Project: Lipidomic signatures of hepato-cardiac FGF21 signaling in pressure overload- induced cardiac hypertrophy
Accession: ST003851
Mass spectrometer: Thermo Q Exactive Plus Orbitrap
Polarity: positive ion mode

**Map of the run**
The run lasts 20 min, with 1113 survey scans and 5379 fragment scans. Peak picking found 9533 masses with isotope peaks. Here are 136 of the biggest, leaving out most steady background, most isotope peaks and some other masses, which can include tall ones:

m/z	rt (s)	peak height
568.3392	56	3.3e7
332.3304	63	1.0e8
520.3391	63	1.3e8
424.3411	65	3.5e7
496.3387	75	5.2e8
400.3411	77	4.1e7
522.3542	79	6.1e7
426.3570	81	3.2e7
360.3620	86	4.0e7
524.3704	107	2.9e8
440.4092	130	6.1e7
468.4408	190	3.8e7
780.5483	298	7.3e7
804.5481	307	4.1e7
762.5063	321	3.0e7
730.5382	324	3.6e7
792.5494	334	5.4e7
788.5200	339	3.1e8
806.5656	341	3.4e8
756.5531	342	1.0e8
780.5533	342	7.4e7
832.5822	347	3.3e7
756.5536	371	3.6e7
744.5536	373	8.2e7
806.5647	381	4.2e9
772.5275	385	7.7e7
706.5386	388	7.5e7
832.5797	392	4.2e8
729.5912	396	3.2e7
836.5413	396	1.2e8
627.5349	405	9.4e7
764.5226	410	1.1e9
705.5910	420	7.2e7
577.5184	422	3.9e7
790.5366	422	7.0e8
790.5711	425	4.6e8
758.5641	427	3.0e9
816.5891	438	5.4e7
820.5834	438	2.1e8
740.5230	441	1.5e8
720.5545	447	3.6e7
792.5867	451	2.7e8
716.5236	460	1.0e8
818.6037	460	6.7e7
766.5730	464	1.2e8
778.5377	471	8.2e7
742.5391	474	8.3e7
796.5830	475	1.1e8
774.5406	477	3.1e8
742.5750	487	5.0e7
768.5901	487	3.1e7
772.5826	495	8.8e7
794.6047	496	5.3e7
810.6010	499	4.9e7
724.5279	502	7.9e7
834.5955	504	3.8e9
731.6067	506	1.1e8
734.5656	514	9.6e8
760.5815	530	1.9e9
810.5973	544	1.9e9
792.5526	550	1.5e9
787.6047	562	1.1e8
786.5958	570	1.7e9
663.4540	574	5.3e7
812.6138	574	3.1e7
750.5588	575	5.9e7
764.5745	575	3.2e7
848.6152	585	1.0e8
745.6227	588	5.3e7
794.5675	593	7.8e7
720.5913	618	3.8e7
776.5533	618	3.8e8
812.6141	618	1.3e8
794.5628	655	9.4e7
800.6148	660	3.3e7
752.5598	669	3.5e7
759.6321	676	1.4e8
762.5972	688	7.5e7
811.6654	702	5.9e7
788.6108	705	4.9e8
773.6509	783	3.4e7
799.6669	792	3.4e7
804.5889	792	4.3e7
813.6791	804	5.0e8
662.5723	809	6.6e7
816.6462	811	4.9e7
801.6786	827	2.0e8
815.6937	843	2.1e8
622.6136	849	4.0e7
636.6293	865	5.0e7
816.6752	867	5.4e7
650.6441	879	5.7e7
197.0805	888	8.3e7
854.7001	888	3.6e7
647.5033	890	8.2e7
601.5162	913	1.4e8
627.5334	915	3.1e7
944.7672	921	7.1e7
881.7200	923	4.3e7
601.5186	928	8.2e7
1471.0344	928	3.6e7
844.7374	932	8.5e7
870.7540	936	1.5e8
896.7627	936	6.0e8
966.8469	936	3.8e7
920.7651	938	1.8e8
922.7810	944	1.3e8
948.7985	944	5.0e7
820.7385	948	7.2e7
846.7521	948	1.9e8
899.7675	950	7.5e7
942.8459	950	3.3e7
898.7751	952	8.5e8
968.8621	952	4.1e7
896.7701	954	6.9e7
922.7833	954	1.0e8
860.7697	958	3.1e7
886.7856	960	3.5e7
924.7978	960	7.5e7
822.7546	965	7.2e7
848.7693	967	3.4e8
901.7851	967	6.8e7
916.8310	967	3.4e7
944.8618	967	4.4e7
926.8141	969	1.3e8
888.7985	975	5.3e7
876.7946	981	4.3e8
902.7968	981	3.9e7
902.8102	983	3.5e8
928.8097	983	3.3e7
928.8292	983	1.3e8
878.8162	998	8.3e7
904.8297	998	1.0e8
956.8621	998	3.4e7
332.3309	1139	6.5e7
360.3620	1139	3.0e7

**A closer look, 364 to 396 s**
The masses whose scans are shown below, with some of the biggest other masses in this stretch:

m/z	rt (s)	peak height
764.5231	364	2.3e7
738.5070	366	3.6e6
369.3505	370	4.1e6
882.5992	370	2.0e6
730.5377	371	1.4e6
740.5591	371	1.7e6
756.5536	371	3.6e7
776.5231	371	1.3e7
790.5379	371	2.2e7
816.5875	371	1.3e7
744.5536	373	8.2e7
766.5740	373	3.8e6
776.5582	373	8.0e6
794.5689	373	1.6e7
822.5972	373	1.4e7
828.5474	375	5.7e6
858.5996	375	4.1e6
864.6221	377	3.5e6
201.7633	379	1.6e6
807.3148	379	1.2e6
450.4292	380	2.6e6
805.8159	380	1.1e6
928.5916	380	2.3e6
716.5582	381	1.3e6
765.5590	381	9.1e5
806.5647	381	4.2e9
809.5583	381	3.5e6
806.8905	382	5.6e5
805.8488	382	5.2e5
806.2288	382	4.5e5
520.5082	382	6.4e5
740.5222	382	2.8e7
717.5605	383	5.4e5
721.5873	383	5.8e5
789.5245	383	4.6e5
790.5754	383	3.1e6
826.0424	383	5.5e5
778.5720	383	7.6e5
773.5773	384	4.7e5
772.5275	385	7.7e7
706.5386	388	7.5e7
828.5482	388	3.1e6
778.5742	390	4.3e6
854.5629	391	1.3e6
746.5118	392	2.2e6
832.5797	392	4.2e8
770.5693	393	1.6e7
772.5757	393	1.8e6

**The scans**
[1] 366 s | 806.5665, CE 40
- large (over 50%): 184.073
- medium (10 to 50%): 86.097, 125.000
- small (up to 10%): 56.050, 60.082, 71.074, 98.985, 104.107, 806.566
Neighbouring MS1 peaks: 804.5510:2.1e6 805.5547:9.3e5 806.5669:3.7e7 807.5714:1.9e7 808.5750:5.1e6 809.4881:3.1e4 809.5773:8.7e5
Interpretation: [M+H]+ of PC 38:6, C46H80NO8P (rule-based lipid annotation).
Peak formulas, by exact mass: 60.082 = C3H10N+ | 86.097 = C5H12N+ | 98.985 = H4O4P+ | 125.000 = C2H6O4P+ | 806.566 = C46H81NO8P+ precursor

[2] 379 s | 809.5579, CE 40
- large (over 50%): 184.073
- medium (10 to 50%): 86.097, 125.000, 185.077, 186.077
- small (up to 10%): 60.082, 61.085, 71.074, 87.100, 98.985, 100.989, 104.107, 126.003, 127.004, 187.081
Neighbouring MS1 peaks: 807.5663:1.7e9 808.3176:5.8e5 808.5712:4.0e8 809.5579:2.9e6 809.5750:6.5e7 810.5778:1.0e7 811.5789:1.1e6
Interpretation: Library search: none. Formula: undetermined. Low-mass fragments fit 86.097 C5H12N+, 60.082 C3H10N+. The spectrum may be mixed.

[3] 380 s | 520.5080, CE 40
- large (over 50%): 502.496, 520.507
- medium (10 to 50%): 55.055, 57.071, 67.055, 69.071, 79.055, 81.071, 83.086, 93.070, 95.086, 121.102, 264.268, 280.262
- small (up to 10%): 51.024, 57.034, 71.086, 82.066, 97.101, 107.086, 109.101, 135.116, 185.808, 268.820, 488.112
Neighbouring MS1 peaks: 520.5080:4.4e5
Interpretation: Fragments are those of a ceramide. Mass fits Cer 18:1;O2/16:0, C34H67NO3, as [M+H-H2O]+. Double-bond positions are not determined.
Peak formulas, by exact mass: 55.055 = C4H7+ | 57.034 = C3H5O+ | 57.071 = C4H9+ | 67.055 = C5H7+ | 69.071 = C5H9+ | 71.086 = C5H11+ | 79.055 = C6H7+ | 81.071 = C6H9+ | 82.066 = C5H8N+ | 83.086 = C6H11+ | 93.070 = C7H9+ | 95.086 = C7H11+ | 97.101 = C7H13+ | 107.086 = C8H11+ | 109.101 = C8H13+ | 121.102 = C9H13+ | 135.116 = C10H15+ | 264.268 = C18H34N+ | 520.507 = C34H66NO2+ precursor

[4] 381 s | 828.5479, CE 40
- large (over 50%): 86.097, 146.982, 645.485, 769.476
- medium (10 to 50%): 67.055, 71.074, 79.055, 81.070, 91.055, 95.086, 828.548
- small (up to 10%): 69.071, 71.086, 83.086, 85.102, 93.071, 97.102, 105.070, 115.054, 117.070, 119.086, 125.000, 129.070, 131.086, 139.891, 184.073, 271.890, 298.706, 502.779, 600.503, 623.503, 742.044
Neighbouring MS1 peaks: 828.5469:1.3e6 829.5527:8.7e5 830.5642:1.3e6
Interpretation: C46H80NNaO8P+; most likely C46H80NO8P as [M+Na]+. No structure assigned. Class: Glycerophospholipids.
Peak formulas, by exact mass: 67.055 = C5H7+ | 71.086 = C5H11+ | 79.055 = C6H7+ | 81.070 = C6H9+ | 83.086 = C6H11+ | 85.102 = C6H13+ | 86.097 = C5H12N+ | 91.055 = C7H7+ | 93.071 = C7H9+ | 95.086 = C7H11+ | 105.070 = C8H9+ | 129.070 = C10H9+ | 131.086 = C10H11+ | 146.982 = C2H5NaO4P+ | 769.476 = C43H71NaO8P+ (loss of C3H9N) | 828.548 = C46H80NNaO8P+ precursor

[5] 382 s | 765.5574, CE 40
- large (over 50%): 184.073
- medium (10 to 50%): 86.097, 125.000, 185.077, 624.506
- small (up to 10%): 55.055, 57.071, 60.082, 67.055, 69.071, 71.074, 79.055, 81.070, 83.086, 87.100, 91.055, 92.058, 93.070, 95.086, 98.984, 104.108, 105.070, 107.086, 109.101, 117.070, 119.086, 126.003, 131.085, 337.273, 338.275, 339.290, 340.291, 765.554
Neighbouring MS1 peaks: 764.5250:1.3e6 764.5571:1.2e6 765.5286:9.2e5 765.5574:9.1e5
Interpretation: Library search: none. Formula: undetermined. Low-mass fragments fit 91.055 C7H7+, 86.097 C5H12N+, 81.070 C6H9+, 79.055 C6H7+, 67.055 C5H7+, 60.082 C3H10N+. The spectrum may be mixed.

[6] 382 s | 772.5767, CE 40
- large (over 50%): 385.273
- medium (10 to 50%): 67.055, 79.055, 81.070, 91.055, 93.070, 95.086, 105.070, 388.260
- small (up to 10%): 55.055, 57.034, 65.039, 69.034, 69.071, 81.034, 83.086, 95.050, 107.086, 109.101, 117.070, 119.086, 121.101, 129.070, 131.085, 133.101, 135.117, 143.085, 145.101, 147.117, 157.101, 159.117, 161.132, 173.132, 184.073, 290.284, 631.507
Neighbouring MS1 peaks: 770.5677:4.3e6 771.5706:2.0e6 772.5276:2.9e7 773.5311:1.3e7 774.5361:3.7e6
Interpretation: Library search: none. Formula: undetermined. Low-mass fragments fit 133.101 C10H13+, 131.085 C10H11+, 119.086 C9H11+, 117.070 C9H9+, 107.086 C8H11+, 105.070 C8H9+, 95.086 C7H11+, 93.070 C7H9+, 91.055 C7H7+, 81.070 C6H9+, 79.055 C6H7+, 69.071 C5H9+, 67.055 C5H7+, 55.055 C4H7+. Often a marker: 91.055 (benzyl or tropylium); isomers are possible. The spectrum may be mixed.

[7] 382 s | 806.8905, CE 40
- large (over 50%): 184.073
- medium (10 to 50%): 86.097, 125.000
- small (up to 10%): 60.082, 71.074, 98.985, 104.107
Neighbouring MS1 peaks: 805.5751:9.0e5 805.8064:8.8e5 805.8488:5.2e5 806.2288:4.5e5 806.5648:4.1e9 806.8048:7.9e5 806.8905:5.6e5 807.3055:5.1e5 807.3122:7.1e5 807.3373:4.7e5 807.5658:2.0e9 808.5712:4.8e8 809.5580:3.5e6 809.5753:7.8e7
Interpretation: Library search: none. Formula: undetermined. Low-mass fragments fit 86.097 C5H12N+, 60.082 C3H10N+. The spectrum may be mixed.

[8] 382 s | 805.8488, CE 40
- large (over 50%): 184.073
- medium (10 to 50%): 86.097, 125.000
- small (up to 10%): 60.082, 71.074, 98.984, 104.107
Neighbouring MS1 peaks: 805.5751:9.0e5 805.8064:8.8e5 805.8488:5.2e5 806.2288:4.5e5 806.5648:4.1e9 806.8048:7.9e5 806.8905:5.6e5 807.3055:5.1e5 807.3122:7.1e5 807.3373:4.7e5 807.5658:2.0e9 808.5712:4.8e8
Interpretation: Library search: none. Formula: undetermined. Low-mass fragments fit 86.097 C5H12N+, 60.082 C3H10N+. The spectrum may be mixed.

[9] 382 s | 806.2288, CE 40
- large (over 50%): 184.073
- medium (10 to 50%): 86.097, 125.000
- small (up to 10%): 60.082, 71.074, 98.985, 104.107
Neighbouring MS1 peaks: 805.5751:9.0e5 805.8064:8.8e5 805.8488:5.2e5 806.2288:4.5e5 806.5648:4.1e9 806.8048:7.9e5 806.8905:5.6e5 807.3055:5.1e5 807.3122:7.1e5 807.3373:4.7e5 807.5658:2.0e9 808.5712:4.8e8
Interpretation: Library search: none. Formula: undetermined. Low-mass fragments fit 86.097 C5H12N+, 60.082 C3H10N+. The spectrum may be mixed.

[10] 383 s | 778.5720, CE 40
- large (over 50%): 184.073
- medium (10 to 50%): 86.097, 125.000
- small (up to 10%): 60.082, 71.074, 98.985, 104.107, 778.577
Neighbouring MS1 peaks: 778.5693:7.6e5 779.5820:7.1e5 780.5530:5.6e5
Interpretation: Best ion formula, uncertain: C45H81NO7P+.
Peak formulas, by exact mass: 60.082 = C3H10N+ | 86.097 = C5H12N+ | 125.000 = C2H6O4P+ | 778.577 = C45H81NO7P+ precursor

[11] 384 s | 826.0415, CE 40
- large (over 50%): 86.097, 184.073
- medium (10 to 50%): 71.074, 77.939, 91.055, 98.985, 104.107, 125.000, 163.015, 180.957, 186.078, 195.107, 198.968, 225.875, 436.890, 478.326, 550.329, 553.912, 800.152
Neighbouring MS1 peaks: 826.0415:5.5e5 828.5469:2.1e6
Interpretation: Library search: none. Formula: undetermined. Low-mass fragments fit 104.107 C5H14NO+, 91.055 C7H7+, 86.097 C5H12N+. Often a marker: 91.055 (benzyl or tropylium); isomers are possible.

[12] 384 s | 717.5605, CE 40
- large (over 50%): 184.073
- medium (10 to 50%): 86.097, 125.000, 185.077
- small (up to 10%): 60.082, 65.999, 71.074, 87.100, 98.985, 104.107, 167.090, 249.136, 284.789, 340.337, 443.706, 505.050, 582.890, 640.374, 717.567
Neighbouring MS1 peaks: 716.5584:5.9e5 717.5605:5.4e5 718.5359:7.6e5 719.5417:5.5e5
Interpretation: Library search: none. Formula: undetermined. Low-mass fragments fit 86.097 C5H12N+, 60.082 C3H10N+.

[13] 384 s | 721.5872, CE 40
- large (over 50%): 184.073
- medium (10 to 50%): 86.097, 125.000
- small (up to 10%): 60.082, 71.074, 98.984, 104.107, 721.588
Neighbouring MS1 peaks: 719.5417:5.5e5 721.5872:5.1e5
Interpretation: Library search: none. Ranked ion formulas (unconfirmed): C39H82N2O7P+, score 0.22. Low-mass fragments fit 86.097 C5H12N+.

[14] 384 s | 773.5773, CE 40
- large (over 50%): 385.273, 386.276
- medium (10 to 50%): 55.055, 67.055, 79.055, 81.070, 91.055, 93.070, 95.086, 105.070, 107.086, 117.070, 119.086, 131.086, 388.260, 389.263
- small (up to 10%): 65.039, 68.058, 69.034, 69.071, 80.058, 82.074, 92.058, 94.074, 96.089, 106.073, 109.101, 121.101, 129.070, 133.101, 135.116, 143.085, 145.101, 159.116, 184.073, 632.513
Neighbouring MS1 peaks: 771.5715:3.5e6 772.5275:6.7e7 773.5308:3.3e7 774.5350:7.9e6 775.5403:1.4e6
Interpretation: Best ion formula, uncertain: C40H83N2NaO8P+. Another ion of the same compound would help confirm this. The spectrum may be mixed.
Peak formulas, by exact mass: 55.055 = C4H7+ | 65.039 = C5H5+ | 67.055 = C5H7+ | 69.034 = C4H5O+ | 69.071 = C5H9+ | 79.055 = C6H7+ | 81.070 = C6H9+ | 91.055 = C7H7+ | 93.070 = C7H9+ | 95.086 = C7H11+ | 105.070 = C8H9+ | 107.086 = C8H11+ | 109.101 = C8H13+ | 117.070 = C9H9+ | 119.086 = C9H11+ | 121.101 = C9H13+ | 129.070 = C10H9+ | 131.086 = C10H11+ | 133.101 = C10H13+ | 145.101 = C11H13+ | 159.116 = C12H15+

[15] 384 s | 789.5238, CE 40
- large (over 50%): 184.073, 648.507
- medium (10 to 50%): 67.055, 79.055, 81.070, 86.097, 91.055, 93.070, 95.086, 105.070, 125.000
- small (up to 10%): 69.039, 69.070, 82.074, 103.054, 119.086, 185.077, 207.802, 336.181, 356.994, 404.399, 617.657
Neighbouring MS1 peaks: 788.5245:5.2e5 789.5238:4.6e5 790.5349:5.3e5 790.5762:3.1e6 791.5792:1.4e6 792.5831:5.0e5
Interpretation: Composition C45H75NO8P+; not identified further. Class: Glycerophospholipids. What was isolated is the M+1 isotope of that ion.

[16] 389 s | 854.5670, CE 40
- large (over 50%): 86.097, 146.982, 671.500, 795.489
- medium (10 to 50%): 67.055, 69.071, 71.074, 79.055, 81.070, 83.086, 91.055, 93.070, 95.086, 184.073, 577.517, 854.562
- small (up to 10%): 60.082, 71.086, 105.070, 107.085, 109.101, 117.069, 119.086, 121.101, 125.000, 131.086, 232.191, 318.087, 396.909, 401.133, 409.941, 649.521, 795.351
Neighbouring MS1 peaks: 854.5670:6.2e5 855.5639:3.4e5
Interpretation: C48H82NNaO8P+; most likely C48H82NO8P as [M+Na]+. No structure assigned. A better scan would help confirm this.
Peak formulas, by exact mass: 67.055 = C5H7+ | 69.071 = C5H9+ | 71.086 = C5H11+ | 79.055 = C6H7+ | 81.070 = C6H9+ | 83.086 = C6H11+ | 86.097 = C5H12N+ | 91.055 = C7H7+ | 93.070 = C7H9+ | 95.086 = C7H11+ | 105.070 = C8H9+ | 109.101 = C8H13+ | 119.086 = C9H11+ | 121.101 = C9H13+ | 146.982 = C2H5NaO4P+ | 577.517 = C35H70NaO4+ | 854.562 = C48H82NNaO8P+ precursor

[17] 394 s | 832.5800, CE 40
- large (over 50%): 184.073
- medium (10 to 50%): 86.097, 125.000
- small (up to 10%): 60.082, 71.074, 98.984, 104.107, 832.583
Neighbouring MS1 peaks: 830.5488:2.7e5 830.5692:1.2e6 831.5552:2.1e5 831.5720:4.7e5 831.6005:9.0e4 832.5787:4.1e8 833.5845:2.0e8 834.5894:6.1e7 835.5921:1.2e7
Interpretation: Elutes with scan 16, and together they fit one molecule, C48H82NO8P, as [M+Na]+ there and [M+H]+ here. PC 40:7, C48H82NO8P, [M+H]+; phosphatidylcholine by its class-specific fragments. Sum composition; the individual chains are not resolved.
Peak formulas, by exact mass: 60.082 = C3H10N+ | 86.097 = C5H12N+ | 98.984 = H4O4P+ | 125.000 = C2H6O4P+ | 832.583 = C48H83NO8P+ precursor

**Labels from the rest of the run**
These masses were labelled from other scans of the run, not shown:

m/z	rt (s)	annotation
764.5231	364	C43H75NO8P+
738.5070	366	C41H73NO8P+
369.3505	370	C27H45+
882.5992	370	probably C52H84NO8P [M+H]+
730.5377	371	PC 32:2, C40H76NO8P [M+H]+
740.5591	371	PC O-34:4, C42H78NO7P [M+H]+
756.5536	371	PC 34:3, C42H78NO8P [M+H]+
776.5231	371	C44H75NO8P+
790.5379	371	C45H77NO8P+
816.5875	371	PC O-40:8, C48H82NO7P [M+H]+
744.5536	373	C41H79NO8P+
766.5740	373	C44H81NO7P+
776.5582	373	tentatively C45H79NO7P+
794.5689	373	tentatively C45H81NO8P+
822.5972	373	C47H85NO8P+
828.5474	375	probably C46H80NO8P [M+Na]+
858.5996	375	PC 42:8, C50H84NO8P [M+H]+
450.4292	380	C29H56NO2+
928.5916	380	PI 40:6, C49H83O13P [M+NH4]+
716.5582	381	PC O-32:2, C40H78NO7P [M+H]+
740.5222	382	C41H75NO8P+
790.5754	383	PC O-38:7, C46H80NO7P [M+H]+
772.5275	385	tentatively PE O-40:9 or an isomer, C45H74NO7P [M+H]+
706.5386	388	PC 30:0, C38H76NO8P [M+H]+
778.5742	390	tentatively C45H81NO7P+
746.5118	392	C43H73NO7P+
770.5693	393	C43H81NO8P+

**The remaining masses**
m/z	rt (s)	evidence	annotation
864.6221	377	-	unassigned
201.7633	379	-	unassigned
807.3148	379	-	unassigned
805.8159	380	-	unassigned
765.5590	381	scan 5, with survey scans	probably an isotope peak of 764.5568
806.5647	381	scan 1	PC 38:6, C46H80NO8P [M+H]+
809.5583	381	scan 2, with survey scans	probably an isotope peak of 806.5647
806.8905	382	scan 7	unassigned
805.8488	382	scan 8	unassigned
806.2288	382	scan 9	unassigned
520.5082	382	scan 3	Cer 18:1;O2/16:0, C34H67NO3 [M+H-H2O]+
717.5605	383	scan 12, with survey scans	probably an isotope peak of 716.5582
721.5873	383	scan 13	unassigned
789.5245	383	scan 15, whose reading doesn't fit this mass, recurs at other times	unassigned (perhaps background, or a peak's tail)
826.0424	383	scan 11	unassigned
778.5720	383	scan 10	tentatively C45H81NO7P+
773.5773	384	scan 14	tentatively C40H83N2NaO8P+ (the spectrum may be mixed)
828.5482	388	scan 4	probably C46H80NO8P [M+Na]+
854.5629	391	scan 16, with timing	probably [M+Na]+ of the molecule that gives 832.5797 (PC 40:7)
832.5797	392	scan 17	PC 40:7, C48H82NO8P [M+H]+
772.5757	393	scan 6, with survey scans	probably an isotope peak of 770.5693

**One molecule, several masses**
- At 392 s, 2 masses probably come from one molecule, PC 40:7 (C48H82NO8P): 832.5797 [M+H]+ and 854.5629 [M+Na]+.